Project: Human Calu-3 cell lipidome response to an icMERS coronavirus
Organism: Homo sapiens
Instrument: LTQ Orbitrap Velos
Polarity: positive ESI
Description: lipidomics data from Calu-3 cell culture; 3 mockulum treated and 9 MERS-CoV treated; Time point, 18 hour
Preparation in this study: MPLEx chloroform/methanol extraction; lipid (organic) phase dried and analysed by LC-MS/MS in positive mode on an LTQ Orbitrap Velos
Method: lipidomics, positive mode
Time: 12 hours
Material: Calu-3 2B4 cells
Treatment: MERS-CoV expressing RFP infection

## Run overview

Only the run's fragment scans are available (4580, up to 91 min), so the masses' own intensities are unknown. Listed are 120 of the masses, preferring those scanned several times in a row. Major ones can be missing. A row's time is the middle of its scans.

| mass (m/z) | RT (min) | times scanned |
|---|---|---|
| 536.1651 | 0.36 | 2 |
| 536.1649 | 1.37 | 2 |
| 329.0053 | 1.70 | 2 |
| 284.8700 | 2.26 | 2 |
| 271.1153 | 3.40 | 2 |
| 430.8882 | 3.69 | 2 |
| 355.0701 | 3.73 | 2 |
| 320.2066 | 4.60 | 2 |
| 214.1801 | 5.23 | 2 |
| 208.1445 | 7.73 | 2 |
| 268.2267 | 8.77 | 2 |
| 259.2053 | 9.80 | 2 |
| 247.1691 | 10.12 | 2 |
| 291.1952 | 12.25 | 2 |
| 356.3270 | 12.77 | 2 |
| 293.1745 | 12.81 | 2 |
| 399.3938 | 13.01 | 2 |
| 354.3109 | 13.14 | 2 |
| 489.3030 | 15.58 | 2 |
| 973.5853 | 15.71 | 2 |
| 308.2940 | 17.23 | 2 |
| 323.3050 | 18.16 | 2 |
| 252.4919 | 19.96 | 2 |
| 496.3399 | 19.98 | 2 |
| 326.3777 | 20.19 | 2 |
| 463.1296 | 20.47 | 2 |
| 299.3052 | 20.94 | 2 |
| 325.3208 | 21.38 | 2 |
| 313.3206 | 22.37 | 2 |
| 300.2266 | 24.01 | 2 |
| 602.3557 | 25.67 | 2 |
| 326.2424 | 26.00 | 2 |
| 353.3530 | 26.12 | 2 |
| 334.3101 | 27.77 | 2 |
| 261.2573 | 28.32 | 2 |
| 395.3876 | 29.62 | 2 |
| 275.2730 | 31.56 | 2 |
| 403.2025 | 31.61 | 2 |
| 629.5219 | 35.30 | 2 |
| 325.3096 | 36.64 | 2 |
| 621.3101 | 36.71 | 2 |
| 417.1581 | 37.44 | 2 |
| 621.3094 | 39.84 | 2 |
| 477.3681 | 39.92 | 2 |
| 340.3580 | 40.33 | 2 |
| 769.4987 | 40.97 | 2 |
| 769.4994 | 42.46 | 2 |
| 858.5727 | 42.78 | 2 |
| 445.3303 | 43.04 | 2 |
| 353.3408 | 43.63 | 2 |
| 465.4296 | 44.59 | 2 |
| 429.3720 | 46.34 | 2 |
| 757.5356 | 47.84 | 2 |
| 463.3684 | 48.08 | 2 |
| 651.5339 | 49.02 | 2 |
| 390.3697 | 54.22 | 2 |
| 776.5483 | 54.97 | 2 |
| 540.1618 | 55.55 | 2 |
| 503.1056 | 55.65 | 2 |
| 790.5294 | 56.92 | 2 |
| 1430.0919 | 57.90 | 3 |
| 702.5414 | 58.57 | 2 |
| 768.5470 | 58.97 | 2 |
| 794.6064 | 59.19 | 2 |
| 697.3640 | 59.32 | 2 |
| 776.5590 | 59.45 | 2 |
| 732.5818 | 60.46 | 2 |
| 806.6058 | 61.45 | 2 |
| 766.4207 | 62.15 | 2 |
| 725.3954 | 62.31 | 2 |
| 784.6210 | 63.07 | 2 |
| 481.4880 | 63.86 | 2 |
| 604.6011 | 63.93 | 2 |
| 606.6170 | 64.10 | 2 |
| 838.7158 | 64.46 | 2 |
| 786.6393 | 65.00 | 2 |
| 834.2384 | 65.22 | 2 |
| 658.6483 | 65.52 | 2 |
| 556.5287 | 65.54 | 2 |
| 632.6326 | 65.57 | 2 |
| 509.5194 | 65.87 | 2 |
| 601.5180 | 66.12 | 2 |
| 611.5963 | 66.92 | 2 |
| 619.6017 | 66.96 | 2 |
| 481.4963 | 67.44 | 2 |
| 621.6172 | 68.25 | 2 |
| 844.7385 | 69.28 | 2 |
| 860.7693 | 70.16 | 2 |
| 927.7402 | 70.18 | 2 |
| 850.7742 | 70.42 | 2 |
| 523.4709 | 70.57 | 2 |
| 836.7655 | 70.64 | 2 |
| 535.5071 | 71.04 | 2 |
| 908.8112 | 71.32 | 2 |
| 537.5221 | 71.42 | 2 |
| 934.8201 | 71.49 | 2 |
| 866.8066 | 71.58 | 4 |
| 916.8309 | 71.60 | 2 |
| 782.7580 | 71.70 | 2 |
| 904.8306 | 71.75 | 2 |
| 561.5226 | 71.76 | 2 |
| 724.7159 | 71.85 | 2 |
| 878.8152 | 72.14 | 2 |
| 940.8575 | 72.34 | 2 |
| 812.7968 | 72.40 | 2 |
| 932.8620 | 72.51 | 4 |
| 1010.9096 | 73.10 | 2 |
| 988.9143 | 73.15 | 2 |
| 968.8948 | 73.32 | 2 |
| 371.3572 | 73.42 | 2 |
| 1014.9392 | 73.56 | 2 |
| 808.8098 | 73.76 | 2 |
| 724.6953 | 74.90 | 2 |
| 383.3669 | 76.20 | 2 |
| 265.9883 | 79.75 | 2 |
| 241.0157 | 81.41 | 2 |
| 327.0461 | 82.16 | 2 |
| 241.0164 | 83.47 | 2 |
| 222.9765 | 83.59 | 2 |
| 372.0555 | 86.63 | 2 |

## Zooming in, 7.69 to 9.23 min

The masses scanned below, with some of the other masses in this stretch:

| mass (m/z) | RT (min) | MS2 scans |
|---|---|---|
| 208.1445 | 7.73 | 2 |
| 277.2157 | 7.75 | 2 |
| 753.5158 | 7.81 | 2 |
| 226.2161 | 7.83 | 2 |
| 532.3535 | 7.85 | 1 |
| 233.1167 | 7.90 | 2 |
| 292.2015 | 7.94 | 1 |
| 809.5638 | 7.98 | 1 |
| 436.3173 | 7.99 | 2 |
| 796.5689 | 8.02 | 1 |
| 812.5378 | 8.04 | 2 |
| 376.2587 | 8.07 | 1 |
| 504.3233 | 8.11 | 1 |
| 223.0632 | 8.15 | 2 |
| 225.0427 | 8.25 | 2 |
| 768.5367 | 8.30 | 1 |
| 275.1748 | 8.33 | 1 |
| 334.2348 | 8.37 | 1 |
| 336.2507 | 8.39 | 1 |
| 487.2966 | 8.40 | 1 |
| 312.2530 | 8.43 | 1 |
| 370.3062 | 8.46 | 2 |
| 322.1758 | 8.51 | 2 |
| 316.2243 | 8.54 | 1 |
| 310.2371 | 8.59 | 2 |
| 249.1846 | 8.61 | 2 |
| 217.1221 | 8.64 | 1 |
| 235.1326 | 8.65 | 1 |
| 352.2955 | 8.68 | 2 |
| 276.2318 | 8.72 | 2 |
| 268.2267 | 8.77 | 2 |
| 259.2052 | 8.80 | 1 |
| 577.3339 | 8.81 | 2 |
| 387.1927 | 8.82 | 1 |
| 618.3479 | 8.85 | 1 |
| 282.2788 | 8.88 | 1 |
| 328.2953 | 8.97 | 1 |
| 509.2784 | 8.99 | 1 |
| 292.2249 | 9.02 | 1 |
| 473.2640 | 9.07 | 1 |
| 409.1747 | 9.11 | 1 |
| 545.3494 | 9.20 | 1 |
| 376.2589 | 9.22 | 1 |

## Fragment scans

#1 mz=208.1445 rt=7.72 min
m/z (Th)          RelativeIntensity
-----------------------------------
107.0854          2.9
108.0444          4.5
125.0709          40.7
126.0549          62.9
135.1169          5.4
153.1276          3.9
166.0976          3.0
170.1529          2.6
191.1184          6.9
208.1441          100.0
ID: Fragments: 191.1184 C11H15N2O+, 125.0709 C6H9N2O+. Ion formula probably C11H18N3O+.

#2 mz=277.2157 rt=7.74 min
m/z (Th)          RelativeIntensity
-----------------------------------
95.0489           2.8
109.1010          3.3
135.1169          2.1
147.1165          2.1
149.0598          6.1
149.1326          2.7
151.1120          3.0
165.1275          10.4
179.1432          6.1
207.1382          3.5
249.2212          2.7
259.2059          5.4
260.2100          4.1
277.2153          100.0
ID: Assigned product ions: 259.2059 C18H27O+, 207.1382 C13H19O2+, 179.1432 C12H19O+, 165.1275 C11H17O+, 149.0598 C9H9O2+, 109.1010 C8H13+. Ion formula C18H29O2+; adduct and structure open. Estimated probability 1.00.

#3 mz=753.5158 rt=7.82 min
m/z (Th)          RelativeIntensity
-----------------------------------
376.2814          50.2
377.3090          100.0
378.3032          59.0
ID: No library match. Tentative formulas, best first: C41H74N2O8P+ 0.12.

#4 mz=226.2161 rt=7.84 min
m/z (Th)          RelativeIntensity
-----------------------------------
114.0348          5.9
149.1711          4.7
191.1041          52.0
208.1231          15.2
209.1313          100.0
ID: Ion formula C14H28NO+; adduct and structure open. This scan alone may not settle the call. Much of the strong signal is not assigned to this ion.

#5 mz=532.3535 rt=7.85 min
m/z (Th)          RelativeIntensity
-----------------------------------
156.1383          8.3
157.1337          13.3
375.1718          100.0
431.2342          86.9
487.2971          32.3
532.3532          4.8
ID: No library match. No confident formula. Losses from the precursor: C2H7N to 487.2971. Small ions: 157.1337 C8H17N2O+, 156.1383 C9H18NO+.

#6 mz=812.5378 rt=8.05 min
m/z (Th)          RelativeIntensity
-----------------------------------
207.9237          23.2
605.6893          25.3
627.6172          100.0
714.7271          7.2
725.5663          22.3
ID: Ion formula probably C44H79NO10P+. This scan alone may not settle the call. Much of the strong signal is not assigned to this ion.

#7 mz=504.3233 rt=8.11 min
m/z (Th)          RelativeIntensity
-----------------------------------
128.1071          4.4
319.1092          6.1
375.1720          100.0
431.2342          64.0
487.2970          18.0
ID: Fragments: 431.2342 C25H36O4P+, 375.1720 C21H28O4P+. Ion formula probably C29H47NO4P+. Estimated probability 0.59.
Structure candidates for C29H43O4P [M+NH4]+, most likely first: CC(C)(C)c1cc2c(c(C(C)(C)C)c1)OP(=O)(O)Oc1c(cc(C(C)(C)C)cc1C(C)(C)C)C2: 0.47; something else: 0.53

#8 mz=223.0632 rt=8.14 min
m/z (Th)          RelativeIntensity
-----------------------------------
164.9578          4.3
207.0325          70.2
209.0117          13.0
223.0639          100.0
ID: Likely siloxane background ion. Estimated probability 0.95.

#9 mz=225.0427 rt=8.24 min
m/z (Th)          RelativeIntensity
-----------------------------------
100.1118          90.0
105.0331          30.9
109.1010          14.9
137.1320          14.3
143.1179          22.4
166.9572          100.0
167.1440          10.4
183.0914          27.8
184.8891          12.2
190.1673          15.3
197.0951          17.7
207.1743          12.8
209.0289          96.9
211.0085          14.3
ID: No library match. No confident formula.

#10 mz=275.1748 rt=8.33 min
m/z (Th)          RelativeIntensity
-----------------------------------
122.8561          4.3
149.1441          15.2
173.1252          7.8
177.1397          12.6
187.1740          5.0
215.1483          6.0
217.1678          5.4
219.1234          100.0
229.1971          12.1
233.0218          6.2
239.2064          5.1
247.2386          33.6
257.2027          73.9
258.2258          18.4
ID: Ion formula probably C16H23N2O2+. This scan alone may not settle the call. Much of the strong signal is not assigned to this ion.

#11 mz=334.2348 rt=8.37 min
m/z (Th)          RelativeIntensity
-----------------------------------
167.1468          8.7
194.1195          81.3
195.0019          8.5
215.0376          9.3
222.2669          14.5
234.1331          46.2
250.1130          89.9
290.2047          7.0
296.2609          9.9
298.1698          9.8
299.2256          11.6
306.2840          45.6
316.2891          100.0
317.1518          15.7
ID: Ion formula C18H33NNaO3+; adduct and structure open. Another ion of the same compound would help confirm this.

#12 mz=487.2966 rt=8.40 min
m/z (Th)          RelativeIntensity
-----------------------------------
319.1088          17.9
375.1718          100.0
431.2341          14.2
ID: Fragments: 431.2341 C25H36O4P+, 375.1718 C21H28O4P+, 319.1088 C17H20O4P+. [M+H]+ of C29H43O4P; best candidate, uncertain: CC(C)(C)c1cc2c(c(C(C)(C)C)c1)OP(=O)(O)Oc1c(cc(C(C)(C)C)cc1C(C)(C)C)C2. Estimated probability 0.54. Class: Organic phosphoric acids and derivatives.
Structure candidates for C29H43O4P [M+H]+, most likely first: CC(C)(C)c1cc2c(c(C(C)(C)C)c1)OP(=O)(O)Oc1c(cc(C(C)(C)C)cc1C(C)(C)C)C2: 0.54; CC(C)(C)c1ccc2c(C(C)(C)C)c1Cc1c(C(C)(C)C)ccc(c1C(C)(C)C)OP(=O)(O)O2: 0.04; COP1(=O)Oc2c(cc(C(C)(C)C)cc2C(C)(C)C)-c2cc(C(C)(C)C)cc(C(C)(C)C)c2O1: 0.04; CC(C)(C)c1cc2c(c(C(C)(C)C)c1)Cc1c(cc(C(C)(C)C)cc1C(C)(C)C)OP(=O)(O)O2: 0.04; something else: 0.34

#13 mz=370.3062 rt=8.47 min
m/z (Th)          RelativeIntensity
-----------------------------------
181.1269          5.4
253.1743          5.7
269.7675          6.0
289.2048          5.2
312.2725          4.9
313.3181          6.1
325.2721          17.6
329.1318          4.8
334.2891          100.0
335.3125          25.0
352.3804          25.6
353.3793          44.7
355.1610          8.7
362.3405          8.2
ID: Ion formula C20H40N3O3+; adduct and structure open. This scan alone may not settle the call.

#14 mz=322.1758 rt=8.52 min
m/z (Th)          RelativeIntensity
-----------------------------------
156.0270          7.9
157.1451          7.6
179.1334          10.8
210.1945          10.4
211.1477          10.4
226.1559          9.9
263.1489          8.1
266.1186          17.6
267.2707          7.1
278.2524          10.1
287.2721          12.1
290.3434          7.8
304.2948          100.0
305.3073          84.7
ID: Ion formula probably C16H24N3O4+. This scan alone may not settle the call. Much of the strong signal is not assigned to this ion.

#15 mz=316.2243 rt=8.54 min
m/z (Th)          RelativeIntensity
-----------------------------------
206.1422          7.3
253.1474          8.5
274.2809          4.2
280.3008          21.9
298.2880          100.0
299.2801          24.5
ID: Ion formula C18H31NNaO2+; adduct and structure open. Another ion of the same compound would help confirm this. Much of the strong signal is not assigned to this ion.

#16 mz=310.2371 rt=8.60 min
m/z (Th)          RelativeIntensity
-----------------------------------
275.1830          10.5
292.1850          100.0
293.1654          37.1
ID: Ion formula C18H32NO3+; adduct and structure open. This scan alone may not settle the call. Much of the strong signal is not assigned to this ion.

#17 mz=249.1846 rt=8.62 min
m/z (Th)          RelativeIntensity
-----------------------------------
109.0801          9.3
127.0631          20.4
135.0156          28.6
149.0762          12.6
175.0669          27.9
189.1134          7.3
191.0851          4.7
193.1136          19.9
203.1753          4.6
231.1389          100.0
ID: Ion formula probably C16H25O2+. This scan alone may not settle the call. Much of the strong signal is not assigned to this ion.

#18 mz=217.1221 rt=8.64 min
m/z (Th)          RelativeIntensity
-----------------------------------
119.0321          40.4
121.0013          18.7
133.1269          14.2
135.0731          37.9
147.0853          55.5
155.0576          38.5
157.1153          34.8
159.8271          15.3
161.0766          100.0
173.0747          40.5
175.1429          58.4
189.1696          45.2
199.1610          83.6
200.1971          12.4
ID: Ion formula C14H17O2+; adduct and structure open. This scan alone may not settle the call. Much of the strong signal is not assigned to this ion.

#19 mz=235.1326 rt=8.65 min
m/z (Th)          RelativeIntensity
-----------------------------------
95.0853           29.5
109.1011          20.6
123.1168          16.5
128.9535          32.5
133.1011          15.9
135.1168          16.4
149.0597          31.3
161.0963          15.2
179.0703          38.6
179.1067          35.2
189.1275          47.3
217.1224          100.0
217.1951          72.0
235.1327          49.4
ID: Ion C14H19O3+, likely [M+H]+ of C14H18O3; structure open. Estimated probability 0.88.

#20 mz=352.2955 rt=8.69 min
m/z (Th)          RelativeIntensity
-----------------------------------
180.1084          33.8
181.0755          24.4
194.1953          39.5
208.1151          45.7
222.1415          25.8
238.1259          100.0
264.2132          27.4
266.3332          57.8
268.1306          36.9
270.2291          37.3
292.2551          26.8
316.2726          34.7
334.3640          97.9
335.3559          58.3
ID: Ion formula probably C20H38N3O2+. This scan alone may not settle the call. Much of the strong signal is not assigned to this ion.

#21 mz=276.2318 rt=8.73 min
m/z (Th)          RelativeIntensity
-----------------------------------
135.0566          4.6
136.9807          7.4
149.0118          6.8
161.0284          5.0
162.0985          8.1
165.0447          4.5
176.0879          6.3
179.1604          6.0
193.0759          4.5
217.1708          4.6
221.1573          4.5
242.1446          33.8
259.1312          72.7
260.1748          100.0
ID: Ion formula C18H30NO+; adduct and structure open. This scan alone may not settle the call. Much of the strong signal is not assigned to this ion.

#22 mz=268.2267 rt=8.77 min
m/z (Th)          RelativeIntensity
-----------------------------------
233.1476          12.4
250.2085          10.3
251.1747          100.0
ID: Ion formula probably C16H30NO2+. Much of the strong signal is not assigned to this ion.

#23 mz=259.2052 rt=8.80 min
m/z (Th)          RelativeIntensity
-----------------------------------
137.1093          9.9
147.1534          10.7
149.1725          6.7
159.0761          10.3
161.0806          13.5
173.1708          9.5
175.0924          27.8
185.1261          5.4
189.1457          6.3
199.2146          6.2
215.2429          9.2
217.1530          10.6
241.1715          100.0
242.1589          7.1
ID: Ion formula C18H27O+; adduct and structure open. This scan alone may not settle the call. Much of the strong signal is not assigned to this ion.

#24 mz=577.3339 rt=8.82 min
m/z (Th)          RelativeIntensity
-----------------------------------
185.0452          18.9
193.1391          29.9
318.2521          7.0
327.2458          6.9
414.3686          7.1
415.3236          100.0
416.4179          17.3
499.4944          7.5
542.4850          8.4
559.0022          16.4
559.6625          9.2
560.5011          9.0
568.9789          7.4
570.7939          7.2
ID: Ion formula C30H50NaO9+; adduct and structure open. This scan alone may not settle the call.

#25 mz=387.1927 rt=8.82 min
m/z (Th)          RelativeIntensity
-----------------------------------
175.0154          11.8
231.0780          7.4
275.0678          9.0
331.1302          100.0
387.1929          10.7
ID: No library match. Tentative formulas, best first: C19H32O6P+ 0.56; C24H28NaO3+ 0.09. The first would be C19H31O6P as [M+H]+. If C19H32O6P+: assigned product ions: 331.1302 C15H24O6P+, 175.0154 C6H8O4P+. Losses from the precursor: C4H8 to 331.1302.

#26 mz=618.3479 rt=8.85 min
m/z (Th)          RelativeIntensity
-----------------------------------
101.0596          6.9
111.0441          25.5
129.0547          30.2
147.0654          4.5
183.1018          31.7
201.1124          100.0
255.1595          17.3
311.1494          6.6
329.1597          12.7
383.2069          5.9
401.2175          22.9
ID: Assigned product ions: 201.1124 C10H17O4+, 183.1018 C10H15O3+, 129.0547 C6H9O3+. [M+NH4]+ of C30H48O12; best candidate, uncertain: (AA-BD)3 cyclic, O=C1CCCCC(=O)OCCCCOC(=O)CCCCC(=O)OCCCCOC(=O)CCCCC(=O)OCCCCO1. Estimated probability 0.67. Class: Carboxylic acids and derivatives.
Structure candidates for C30H48O12 [M+NH4]+, most likely first: (AA-BD)3 cyclic, O=C1CCCCC(=O)OCCCCOC(=O)CCCCC(=O)OCCCCOC(=O)CCCCC(=O)OCCCCO1: 0.67; something else: 0.33

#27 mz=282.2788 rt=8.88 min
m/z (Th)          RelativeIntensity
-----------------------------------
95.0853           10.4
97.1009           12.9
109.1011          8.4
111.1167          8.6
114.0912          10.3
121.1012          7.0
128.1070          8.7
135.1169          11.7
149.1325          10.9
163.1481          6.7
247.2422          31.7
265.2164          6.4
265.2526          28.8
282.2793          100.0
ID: Peaks explained: 265.2526 C18H33O+, 247.2422 C18H31+, 149.1325 C11H17+, 135.1169 C10H15+, 97.1009 C7H13+, 95.0853 C7H11+. A weak lead: FA 18:1 amide, C18H35NO, [M+H]+. Estimated probability 0.61.

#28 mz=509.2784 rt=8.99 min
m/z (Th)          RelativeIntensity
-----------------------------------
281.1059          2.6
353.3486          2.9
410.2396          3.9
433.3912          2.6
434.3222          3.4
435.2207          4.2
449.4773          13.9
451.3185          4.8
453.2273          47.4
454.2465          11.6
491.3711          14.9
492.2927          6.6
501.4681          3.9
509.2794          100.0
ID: Ion formula C29H43NaO4P+; adduct and structure open. Another ion of the same compound would help confirm this.

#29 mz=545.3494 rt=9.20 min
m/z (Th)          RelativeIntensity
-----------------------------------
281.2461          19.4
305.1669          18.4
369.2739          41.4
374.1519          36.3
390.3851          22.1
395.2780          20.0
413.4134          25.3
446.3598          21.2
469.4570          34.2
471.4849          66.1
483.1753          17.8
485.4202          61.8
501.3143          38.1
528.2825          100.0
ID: Ion formula probably C31H50N2O4P+. Another ion of the same compound would help confirm this. Much of the strong signal is not assigned to this ion.

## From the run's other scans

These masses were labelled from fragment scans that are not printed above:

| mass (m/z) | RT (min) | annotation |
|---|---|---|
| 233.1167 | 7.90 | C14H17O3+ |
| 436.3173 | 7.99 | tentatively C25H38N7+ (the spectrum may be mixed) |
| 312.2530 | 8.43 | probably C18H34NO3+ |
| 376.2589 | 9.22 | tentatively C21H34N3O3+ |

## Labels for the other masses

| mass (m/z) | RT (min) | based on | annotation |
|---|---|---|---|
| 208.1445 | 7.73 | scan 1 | tentatively C11H18N3O+ |
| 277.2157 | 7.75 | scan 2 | C18H29O2+ |
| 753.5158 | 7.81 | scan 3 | unknown |
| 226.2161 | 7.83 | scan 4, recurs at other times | probably C14H28NO+ (the spectrum may be mixed) (perhaps background, or a peak's tail) |
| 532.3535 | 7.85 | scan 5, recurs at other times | unknown (perhaps background, or a peak's tail) |
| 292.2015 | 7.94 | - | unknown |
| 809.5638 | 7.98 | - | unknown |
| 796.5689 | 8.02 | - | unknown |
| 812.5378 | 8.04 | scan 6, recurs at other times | tentatively C44H79NO10P+ (the spectrum may be mixed) (perhaps background, or a peak's tail) |
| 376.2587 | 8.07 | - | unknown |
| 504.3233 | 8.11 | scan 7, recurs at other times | tentatively C29H47NO4P+ (perhaps background, or a peak's tail) |
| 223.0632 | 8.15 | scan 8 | probably a siloxane background ion |
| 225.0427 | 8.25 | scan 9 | unknown |
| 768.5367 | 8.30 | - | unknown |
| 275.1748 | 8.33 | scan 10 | tentatively C16H23N2O2+ (the spectrum may be mixed) |
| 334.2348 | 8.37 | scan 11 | probably C18H33NNaO3+ |
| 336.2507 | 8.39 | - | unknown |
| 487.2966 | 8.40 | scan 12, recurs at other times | tentatively CC(C)(C)c1cc2c(c(C(C)(C)C)c1)OP(=O)(O)Oc1c(cc(C(C)(C)C)cc1C(C)(C)C)C2, C29H43O4P [M+H]+, usually a lab contaminant (perhaps background, or a peak's tail) |
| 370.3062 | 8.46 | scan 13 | probably C20H40N3O3+ |
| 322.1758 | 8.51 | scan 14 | tentatively C16H24N3O4+ (the spectrum may be mixed) |
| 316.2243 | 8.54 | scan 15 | probably C18H31NNaO2+ (the spectrum may be mixed) |
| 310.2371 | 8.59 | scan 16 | probably C18H32NO3+ (the spectrum may be mixed) |
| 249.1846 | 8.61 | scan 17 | tentatively C16H25O2+ (the spectrum may be mixed) |
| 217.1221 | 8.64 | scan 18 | probably C14H17O2+ (the spectrum may be mixed) |
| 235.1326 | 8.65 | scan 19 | probably C14H18O3 [M+H]+ |
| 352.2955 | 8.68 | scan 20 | tentatively C20H38N3O2+ (the spectrum may be mixed) |
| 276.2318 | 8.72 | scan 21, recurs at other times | probably C18H30NO+ (the spectrum may be mixed) (perhaps background, or a peak's tail) |
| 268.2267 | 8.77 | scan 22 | tentatively C16H30NO2+ (the spectrum may be mixed) |
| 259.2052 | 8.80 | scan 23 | probably C18H27O+ (the spectrum may be mixed) |
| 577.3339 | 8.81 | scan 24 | probably C30H50NaO9+ |
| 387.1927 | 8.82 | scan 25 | unknown |
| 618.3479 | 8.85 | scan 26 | tentatively (AA-BD)3 cyclic, C30H48O12 [M+NH4]+, usually a lab contaminant |
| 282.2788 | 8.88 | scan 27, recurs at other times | tentatively FA 18:1 amide, C18H35NO [M+H]+, usually a lab contaminant (perhaps background, or a peak's tail) |
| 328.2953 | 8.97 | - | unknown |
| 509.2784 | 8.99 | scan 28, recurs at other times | probably C29H43NaO4P+ (perhaps background, or a peak's tail) |
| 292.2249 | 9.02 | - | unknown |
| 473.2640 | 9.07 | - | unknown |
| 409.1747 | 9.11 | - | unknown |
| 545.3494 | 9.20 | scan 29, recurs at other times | tentatively C31H50N2O4P+ (the spectrum may be mixed) (perhaps background, or a peak's tail) |